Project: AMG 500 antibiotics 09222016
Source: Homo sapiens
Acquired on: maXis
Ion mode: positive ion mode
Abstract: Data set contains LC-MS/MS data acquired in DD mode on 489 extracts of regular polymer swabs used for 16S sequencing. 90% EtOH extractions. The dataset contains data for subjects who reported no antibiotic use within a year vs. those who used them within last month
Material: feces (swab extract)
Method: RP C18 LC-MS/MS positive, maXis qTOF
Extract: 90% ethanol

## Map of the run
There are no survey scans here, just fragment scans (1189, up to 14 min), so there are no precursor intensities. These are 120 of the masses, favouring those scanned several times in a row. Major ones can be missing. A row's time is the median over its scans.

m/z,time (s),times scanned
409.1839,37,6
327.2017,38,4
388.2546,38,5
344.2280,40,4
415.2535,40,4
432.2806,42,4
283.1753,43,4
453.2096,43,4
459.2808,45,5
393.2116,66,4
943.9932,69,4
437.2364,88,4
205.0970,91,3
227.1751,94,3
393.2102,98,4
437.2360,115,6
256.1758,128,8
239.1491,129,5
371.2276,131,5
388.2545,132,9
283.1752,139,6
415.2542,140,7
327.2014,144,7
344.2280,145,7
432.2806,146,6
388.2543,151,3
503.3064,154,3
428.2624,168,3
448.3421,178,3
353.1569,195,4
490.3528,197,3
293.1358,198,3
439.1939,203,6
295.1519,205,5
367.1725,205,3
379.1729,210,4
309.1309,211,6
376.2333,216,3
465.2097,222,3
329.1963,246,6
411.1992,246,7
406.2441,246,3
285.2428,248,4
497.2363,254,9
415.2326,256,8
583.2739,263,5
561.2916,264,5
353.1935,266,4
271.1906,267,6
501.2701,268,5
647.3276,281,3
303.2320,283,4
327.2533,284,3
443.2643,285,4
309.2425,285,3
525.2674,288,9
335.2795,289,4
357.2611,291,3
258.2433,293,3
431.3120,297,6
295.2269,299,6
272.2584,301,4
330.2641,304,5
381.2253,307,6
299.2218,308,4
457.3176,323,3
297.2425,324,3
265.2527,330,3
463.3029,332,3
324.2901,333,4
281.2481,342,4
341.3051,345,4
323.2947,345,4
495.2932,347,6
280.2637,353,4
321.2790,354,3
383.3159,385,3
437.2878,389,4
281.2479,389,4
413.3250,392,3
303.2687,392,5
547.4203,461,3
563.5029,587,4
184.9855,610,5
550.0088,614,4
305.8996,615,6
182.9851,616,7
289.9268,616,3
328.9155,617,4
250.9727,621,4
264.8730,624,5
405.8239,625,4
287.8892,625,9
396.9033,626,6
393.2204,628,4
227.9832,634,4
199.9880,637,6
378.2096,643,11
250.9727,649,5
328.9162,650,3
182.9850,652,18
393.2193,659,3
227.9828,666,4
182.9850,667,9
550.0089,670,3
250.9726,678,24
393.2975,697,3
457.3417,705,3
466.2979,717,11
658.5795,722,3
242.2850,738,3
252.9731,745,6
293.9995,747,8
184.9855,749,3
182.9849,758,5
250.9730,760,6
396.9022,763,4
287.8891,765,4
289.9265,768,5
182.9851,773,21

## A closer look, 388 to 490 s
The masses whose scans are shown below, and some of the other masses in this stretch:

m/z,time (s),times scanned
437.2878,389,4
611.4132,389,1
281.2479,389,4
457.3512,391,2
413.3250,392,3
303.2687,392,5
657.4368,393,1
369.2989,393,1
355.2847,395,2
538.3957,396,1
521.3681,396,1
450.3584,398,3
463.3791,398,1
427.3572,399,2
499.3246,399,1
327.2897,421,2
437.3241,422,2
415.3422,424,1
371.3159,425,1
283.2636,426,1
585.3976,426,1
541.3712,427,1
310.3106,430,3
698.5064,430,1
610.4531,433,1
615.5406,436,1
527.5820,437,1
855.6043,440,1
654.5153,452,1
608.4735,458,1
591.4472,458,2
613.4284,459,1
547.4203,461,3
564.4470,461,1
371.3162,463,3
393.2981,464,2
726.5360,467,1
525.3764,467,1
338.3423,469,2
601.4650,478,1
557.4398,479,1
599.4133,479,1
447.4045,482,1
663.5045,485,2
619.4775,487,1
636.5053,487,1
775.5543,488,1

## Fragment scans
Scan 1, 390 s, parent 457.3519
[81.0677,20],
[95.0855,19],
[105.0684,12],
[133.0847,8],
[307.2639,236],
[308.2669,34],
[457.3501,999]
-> Tentative composition C24H50NaO6+. Another ion of the same compound would help confirm this.

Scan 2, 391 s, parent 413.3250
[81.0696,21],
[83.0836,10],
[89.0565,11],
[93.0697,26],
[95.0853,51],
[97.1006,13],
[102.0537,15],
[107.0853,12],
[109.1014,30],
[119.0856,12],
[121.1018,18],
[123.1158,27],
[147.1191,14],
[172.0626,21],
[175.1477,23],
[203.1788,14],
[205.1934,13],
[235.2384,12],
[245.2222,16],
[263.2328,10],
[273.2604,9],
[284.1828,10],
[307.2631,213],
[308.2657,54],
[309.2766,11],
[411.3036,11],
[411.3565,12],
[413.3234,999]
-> [M+H]+ of C24H44O5; a weak lead is CCCCCC=CCC=CCCCCCCCC(=O)OCCOCCOCCO or something close to it. A better scan would help confirm this.
Annotated peaks: 81.0696 = C6H9+ | 93.0697 = C7H9+ | 95.0853 = C7H11+ | 97.1006 = C7H13+ | 107.0853 = C8H11+ | 109.1014 = C8H13+ | 119.0856 = C9H11+ | 123.1158 = C9H15+ | 175.1477 = C13H19+ | 203.1788 = C15H23+ | 205.1934 = C15H25+ | 307.2631 = C20H35O2+ | 309.2766 = C20H37O2+ | 413.3234 = C24H45O5+ (precursor)

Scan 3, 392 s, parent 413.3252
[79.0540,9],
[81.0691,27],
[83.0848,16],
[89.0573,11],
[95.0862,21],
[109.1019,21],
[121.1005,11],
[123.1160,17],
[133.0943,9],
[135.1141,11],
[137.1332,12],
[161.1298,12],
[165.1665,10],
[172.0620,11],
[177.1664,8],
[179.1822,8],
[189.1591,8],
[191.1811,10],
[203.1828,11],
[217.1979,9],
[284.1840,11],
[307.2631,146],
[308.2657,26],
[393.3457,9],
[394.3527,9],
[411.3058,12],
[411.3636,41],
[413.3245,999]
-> [M+H]+ of C24H44O5; a weak lead is CCCCCC=CCC=CCCCCCCCC(=O)OCCOCCOCCO or something close to it. A better scan would help confirm this.
Annotated peaks: 79.0540 = C6H7+ | 81.0691 = C6H9+ | 83.0848 = C6H11+ | 121.1005 = C9H13+ | 123.1160 = C9H15+ | 307.2631 = C20H35O2+ | 413.3245 = C24H45O5+ (precursor)

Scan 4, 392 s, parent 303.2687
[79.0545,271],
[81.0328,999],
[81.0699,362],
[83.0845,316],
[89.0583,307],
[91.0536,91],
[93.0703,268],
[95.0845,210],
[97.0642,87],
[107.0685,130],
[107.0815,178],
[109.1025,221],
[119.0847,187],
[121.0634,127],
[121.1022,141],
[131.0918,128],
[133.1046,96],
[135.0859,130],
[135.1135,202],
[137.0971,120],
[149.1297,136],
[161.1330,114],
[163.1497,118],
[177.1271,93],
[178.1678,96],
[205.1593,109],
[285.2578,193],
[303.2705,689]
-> Losses from the precursor: H2O to 285.2578. Small ions: 119.0847 C9H11+, 97.0642 C6H9O+, 91.0536 C7H7+, 81.0699 C6H9+, 81.0328 C5H5O+, 79.0545 C6H7+. Formula: undetermined. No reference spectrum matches.

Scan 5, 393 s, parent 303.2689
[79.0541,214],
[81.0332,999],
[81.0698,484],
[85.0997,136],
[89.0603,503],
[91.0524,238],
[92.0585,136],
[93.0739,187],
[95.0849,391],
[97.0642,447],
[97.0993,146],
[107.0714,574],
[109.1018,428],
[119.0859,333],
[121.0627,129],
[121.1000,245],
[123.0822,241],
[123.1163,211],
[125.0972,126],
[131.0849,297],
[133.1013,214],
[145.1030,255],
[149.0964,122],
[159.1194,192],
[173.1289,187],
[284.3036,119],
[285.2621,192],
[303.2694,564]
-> Small ions: 131.0849 C10H11+, 123.1163 C9H15+, 97.0642 C6H9O+, 95.0849 C7H11+, 81.0698 C6H9+, 81.0332 C5H5O+, 79.0541 C6H7+. Formula: undetermined. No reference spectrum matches.

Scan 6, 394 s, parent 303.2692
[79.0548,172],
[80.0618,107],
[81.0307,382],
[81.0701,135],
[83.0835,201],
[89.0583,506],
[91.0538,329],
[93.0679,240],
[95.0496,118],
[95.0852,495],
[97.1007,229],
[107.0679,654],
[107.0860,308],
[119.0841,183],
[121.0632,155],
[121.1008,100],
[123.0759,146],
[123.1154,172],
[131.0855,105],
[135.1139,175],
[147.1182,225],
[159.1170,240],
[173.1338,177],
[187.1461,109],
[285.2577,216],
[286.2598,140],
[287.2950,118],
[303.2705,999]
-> Losses from the precursor: H2O to 285.2577. Small ions: 131.0855 C10H11+, 121.1008 C9H13+, 97.1007 C7H13+, 95.0852 C7H11+, 91.0538 C7H7+, 81.0701 C6H9+. Possible markers: 91.0538 (benzyl or tropylium). Formula: undetermined. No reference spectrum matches.

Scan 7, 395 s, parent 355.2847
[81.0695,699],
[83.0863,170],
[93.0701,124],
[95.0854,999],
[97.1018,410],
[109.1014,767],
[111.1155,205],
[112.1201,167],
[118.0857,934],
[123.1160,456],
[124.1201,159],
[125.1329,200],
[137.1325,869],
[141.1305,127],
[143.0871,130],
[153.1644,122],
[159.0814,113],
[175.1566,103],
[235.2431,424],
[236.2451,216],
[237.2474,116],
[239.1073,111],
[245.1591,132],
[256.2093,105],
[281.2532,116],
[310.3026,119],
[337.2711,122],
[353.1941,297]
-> The ion is C21H39O4+.

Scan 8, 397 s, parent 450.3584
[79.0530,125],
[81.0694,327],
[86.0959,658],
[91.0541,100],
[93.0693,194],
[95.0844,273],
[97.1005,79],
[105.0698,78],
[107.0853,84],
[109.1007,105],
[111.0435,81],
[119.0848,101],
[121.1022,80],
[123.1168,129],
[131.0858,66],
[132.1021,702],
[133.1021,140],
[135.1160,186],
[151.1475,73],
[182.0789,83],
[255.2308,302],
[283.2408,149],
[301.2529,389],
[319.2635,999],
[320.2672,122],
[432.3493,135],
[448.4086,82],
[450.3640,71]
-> The ion is C27H48NO4+. Class: Carboxylic acids and derivatives.
Annotated peaks: 79.0530 = C6H7+ | 81.0694 = C6H9+ | 86.0959 = C5H12N+ | 91.0541 = C7H7+ | 93.0693 = C7H9+ | 95.0844 = C7H11+ | 97.1005 = C7H13+ | 105.0698 = C8H9+ | 107.0853 = C8H11+ | 109.1007 = C8H13+ | 111.0435 = C6H7O2+ | 119.0848 = C9H11+ | 123.1168 = C9H15+ | 131.0858 = C10H11+ | 132.1021 = C6H14NO2+ | 135.1160 = C10H15+ | 151.1475 = C11H19+ | 255.2308 = C16H31O2+

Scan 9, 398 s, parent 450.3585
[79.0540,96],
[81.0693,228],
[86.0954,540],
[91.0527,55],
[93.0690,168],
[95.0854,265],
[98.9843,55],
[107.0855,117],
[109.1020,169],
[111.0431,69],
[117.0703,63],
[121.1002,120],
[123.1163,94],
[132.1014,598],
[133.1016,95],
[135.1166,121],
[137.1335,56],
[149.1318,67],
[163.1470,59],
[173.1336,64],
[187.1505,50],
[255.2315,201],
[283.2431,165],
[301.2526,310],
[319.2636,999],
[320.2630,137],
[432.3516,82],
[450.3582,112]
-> The ion is C27H48NO4+. Class: Carboxylic acids and derivatives.
Annotated peaks: 79.0540 = C6H7+ | 81.0693 = C6H9+ | 86.0954 = C5H12N+ | 93.0690 = C7H9+ | 95.0854 = C7H11+ | 107.0855 = C8H11+ | 111.0431 = C6H7O2+ | 117.0703 = C9H9+ | 121.1002 = C9H13+ | 123.1163 = C9H15+ | 132.1014 = C6H14NO2+ | 133.1016 = C10H13+ | 135.1166 = C10H15+ | 149.1318 = C11H17+ | 163.1470 = C12H19+ | 255.2315 = C16H31O2+ | 450.3582 = C27H48NO4+ (precursor)

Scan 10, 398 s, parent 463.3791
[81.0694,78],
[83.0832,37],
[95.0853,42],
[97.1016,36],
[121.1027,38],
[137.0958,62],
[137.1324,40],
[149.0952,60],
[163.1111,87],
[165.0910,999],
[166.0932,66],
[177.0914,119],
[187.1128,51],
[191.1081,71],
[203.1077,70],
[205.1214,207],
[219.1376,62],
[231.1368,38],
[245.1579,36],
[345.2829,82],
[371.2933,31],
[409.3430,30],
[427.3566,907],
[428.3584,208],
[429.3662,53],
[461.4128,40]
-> [M+H]+ of C29H50O4; a weak lead is Cc1c(C)c2c(c(C)c1O)CCC(C)(CCCC(C)CCCC(C)(O)CCCC(C)(C)O)O2 or something close to it. Class: Prenol lipids.
Annotated peaks: 81.0694 = C6H9+ | 95.0853 = C7H11+ | 137.0958 = C9H13O+ | 137.1324 = C10H17+ | 149.0952 = C10H13O+ | 163.1111 = C11H15O+ | 165.0910 = C10H13O2+ | 205.1214 = C13H17O2+ | 219.1376 = C14H19O2+ | 427.3566 = C29H47O2+ (loss of 2 H2O)
Structure candidates for C29H50O4 [M+H]+, most likely first: Cc1c(C)c2c(c(C)c1O)CCC(C)(CCCC(C)CCCC(C)(O)CCCC(C)(C)O)O2 (37%) | CC1=C(C)C(=O)C(CCC(C)(O)CCCC(C)CCCC(C)CCCC(C)(C)O)=C(C)C1=O (10%) | Cc1c(C)c2c(c(C)c1O)CCC(C)(CCCC(C)CC(O)CC(C)CCCC(C)(C)O)O2 (9%) | Cc1c(C)c2c(c(C)c1O)CC(O)C(C)(CCCC(C)CCCC(C)CCCC(C)CO)O2 (in silico) (4%) | something else (40%)

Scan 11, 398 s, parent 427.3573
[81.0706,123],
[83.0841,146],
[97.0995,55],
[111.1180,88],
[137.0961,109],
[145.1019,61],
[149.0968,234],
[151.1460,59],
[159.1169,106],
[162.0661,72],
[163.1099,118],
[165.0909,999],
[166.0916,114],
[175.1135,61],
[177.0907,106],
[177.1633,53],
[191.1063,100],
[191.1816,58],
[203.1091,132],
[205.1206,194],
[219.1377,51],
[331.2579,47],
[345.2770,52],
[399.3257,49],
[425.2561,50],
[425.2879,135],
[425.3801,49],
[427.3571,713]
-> Elutes with scan 10, and the two masses fit one molecule, C29H50O4, as [M+H]+ there and [M+H-2H2O]+ here. So this ion is probably C29H47O2+.
Annotated peaks: 81.0706 = C6H9+ | 137.0961 = C9H13O+ | 159.1169 = C12H15+ | 165.0909 = C10H13O2+ | 177.0907 = C11H13O2+ | 177.1633 = C13H21+ | 191.1063 = C12H15O2+ | 205.1206 = C13H17O2+ | 219.1377 = C14H19O2+ | 345.2770 = C23H37O2+ (loss of C6H10) | 399.3257 = C27H43O2+ (loss of C2H4) | 427.3571 = C29H47O2+ (precursor)

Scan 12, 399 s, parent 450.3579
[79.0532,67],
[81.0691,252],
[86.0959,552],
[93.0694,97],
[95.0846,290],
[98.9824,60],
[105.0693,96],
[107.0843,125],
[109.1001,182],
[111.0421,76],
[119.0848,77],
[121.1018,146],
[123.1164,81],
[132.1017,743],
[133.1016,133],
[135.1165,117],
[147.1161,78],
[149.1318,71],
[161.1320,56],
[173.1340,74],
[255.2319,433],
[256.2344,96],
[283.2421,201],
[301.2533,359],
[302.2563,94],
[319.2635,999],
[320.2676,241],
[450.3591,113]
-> The ion is C27H48NO4+. Class: Carboxylic acids and derivatives.
Annotated peaks: 79.0532 = C6H7+ | 81.0691 = C6H9+ | 86.0959 = C5H12N+ | 93.0694 = C7H9+ | 95.0846 = C7H11+ | 105.0693 = C8H9+ | 107.0843 = C8H11+ | 109.1001 = C8H13+ | 119.0848 = C9H11+ | 123.1164 = C9H15+ | 132.1017 = C6H14NO2+ | 133.1016 = C10H13+ | 135.1165 = C10H15+ | 147.1161 = C11H15+ | 149.1318 = C11H17+ | 161.1320 = C12H17+ | 255.2319 = C16H31O2+ | 450.3591 = C27H48NO4+ (precursor)

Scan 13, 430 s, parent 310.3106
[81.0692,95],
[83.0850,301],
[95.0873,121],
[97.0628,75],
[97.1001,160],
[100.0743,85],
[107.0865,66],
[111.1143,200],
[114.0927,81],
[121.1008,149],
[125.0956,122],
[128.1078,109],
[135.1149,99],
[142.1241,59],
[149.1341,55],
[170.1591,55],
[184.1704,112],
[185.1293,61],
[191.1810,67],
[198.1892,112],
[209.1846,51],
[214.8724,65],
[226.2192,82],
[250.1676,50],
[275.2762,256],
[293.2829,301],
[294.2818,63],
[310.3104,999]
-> The ion is C20H40NO+.

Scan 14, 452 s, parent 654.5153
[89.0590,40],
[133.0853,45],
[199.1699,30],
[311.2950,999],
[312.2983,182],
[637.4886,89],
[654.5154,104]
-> Tentative composition C34H72NO10+. This spectrum alone may not be enough to confirm it.

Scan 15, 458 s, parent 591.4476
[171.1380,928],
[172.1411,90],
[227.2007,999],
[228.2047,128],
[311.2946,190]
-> Likely CCCCCCCCCCCC(=O)OCCOCCOCCOCCOCCOCCOC(=O)CCCCCCC or a close isomer (C32H62O9, [M+H]+).
Annotated peaks: 171.1380 = C10H19O2+ | 227.2007 = C14H27O2+

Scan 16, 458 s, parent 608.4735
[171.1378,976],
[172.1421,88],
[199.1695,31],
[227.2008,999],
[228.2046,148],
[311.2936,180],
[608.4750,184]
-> Elutes with scan 15, and the two masses fit one molecule, C32H62O9, as [M+H]+ there and [M+NH4]+ here. The ion is then C32H66NO9+.
Annotated peaks: 171.1378 = C10H19O2+ | 311.2936 = C20H39O2+ | 608.4750 = C32H66NO9+ (precursor)

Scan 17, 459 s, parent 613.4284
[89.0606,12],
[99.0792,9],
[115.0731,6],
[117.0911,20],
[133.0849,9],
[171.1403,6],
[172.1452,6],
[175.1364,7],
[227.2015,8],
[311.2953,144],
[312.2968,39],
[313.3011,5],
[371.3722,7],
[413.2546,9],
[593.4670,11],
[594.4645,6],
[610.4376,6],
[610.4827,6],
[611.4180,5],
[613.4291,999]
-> Elutes with scan 15, and the two masses fit one molecule, C32H62O9, as [M+H]+ there and [M+Na]+ here. The ion is then C32H62NaO9+.

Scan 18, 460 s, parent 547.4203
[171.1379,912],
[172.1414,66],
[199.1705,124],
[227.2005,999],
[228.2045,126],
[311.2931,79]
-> [M+H]+ of C30H58O8; a weak lead is CCCCCCCCCCCC(=O)OCCOCCOCCOCCOCCOC(=O)CCCCCCC or something close to it. Class: Glycerolipids.
Annotated peaks: 171.1379 = C10H19O2+ | 227.2005 = C14H27O2+ | 311.2931 = C20H39O2+

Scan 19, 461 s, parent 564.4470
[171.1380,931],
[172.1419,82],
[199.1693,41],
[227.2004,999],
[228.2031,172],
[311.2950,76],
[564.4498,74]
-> Elutes with scan 18, and together they fit one molecule, C30H58O8, as [M+H]+ there and [M+NH4]+ here. [M+NH4]+ of C30H58O8; a weak lead is CCCCCCCCCCCC(=O)OCCOCCOCCOCCOCCOC(=O)CCCCCCC or something close to it.
Annotated peaks: 171.1380 = C10H19O2+ | 199.1693 = C12H23O2+ | 227.2004 = C14H27O2+ | 564.4498 = C30H62NO8+ (precursor)
Structure candidates for C30H58O8 [M+NH4]+, most likely first: CCCCCCCCCCCC(=O)OCCOCCOCCOCCOCCOC(=O)CCCCCCC (42%) | CCCCCCCCCCCC(=O)OCCOCCOCCOCCOCCOC(=O)C(CC)CCCC (7%) | something else (51%)

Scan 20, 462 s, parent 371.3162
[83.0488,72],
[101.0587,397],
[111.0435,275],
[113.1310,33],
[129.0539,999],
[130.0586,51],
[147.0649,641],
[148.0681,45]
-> Likely Di(2-ethylhexyl) adipate, CCCCC(CC)COC(=O)CCCCC(=O)OCC(CC)CCCC (C22H42O4, [M+H]+).
Annotated peaks: 83.0488 = C5H7O+ | 101.0587 = C5H9O2+ | 111.0435 = C6H7O2+ | 129.0539 = C6H9O3+ | 147.0649 = C6H11O4+
Structure candidates for C22H42O4 [M+H]+, most likely first: Di(2-ethylhexyl) adipate, CCCCC(CC)COC(=O)CCCCC(=O)OCC(CC)CCCC (86%) | something else (14%)

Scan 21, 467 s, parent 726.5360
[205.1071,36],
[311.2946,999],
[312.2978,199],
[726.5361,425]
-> C37H76NO12+; most likely C37H72O12 as [M+NH4]+. No structure assigned.

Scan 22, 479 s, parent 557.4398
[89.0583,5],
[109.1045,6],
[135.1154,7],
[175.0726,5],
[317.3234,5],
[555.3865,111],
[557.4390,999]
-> Tentative composition C30H62NaO7+. Another ion of the same compound would help confirm this.

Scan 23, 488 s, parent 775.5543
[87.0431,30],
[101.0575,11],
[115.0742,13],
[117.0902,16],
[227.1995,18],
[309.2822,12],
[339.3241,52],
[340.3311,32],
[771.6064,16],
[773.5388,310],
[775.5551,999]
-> C40H80NaO12+; most likely C40H80O12 as [M+Na]+. No structure assigned.

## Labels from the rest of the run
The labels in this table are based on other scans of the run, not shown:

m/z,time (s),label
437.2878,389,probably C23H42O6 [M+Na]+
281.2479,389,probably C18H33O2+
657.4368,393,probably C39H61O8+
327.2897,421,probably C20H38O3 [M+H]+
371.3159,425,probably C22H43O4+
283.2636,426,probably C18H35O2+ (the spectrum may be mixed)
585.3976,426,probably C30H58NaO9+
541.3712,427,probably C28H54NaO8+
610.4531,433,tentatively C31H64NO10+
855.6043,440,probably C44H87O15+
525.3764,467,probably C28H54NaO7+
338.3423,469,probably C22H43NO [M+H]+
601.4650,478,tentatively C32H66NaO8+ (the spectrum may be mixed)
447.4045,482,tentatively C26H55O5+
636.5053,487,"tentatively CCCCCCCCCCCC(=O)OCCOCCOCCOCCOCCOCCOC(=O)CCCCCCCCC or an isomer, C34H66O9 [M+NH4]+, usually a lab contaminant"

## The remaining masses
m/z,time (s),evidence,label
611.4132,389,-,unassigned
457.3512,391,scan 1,tentatively C24H50NaO6+
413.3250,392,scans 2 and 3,"tentatively CCCCCC=CCC=CCCCCCCCC(=O)OCCOCCOCCO or an isomer, C24H44O5 [M+H]+, usually a lab contaminant"
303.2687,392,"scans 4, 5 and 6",unassigned
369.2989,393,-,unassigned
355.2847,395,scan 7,probably C21H39O4+
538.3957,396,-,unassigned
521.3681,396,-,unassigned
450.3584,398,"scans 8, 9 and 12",C27H48NO4+
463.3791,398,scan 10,"tentatively Cc1c(C)c2c(c(C)c1O)CCC(C)(CCCC(C)CCCC(C)(O)CCCC(C)(C)O)O2 or an isomer, C29H50O4 [M+H]+"
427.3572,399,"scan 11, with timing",probably [M+H-2H2O]+ of the molecule that gives 463.3791 (C29H50O4)
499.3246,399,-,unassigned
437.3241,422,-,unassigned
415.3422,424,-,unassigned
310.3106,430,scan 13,probably C20H40NO+
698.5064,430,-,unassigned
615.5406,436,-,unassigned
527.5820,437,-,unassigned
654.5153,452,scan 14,tentatively C34H72NO10+
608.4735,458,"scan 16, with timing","probably [M+NH4]+ of the molecule that gives 591.4472 (C32H62O9), usually a lab contaminant"
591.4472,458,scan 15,"likely CCCCCCCCCCCC(=O)OCCOCCOCCOCCOCCOCCOC(=O)CCCCCCC or an isomer, C32H62O9 [M+H]+, usually a lab contaminant"
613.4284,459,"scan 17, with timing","probably [M+Na]+ of the molecule that gives 591.4472 (C32H62O9), usually a lab contaminant"
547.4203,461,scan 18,"tentatively CCCCCCCCCCCC(=O)OCCOCCOCCOCCOCCOC(=O)CCCCCCC or an isomer, C30H58O8 [M+H]+, usually a lab contaminant"
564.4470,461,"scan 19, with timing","probably [M+NH4]+ of the molecule that gives 547.4203 (tentatively CCCCCCCCCCCC(=O)OCCOCCOCCOCCOCCOC(=O)CCCCCCC or an isomer), usually a lab contaminant"
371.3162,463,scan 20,"likely Di(2-ethylhexyl) adipate, C22H42O4 [M+H]+, usually a lab contaminant"
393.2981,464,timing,"probably [M+Na]+ of the molecule that gives 371.3162 (likely Di(2-ethylhexyl) adipate), usually a lab contaminant"
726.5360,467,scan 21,probably C37H72O12 [M+NH4]+
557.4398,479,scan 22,tentatively C30H62NaO7+
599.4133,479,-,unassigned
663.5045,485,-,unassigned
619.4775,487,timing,"probably [M+H]+ of the molecule that gives 636.5053 (C34H66O9), usually a lab contaminant"
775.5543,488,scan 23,probably C40H80O12 [M+Na]+

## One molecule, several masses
- At 398 s, 2 masses probably come from one molecule, tentatively Cc1c(C)c2c(c(C)c1O)CCC(C)(CCCC(C)CCCC(C)(O)CCCC(C)(C)O)O2 or an isomer (C29H50O4): 463.3791 [M+H]+ and 427.3572 [M+H-2H2O]+.
- At 458 s, 3 masses probably come from one molecule, likely CCCCCCCCCCCC(=O)OCCOCCOCCOCCOCCOCCOC(=O)CCCCCCC or an isomer (C32H62O9), usually a lab contaminant: 591.4472 [M+H]+, 613.4284 [M+Na]+ and 608.4735 [M+NH4]+.
- At 461 s, 2 masses probably come from one molecule, tentatively CCCCCCCCCCCC(=O)OCCOCCOCCOCCOCCOC(=O)CCCCCCC or an isomer (C30H58O8), usually a lab contaminant: 547.4203 [M+H]+ and 564.4470 [M+NH4]+.
- At 463 s, 2 masses probably come from one molecule, likely Di(2-ethylhexyl) adipate (C22H42O4), usually a lab contaminant: 371.3162 [M+H]+ and 393.2981 [M+Na]+.
- At 487 s, 2 masses probably come from one molecule, tentatively CCCCCCCCCCCC(=O)OCCOCCOCCOCCOCCOCCOC(=O)CCCCCCCCC or an isomer (C34H66O9), usually a lab contaminant: 636.5053 [M+NH4]+ and 619.4775 [M+H]+.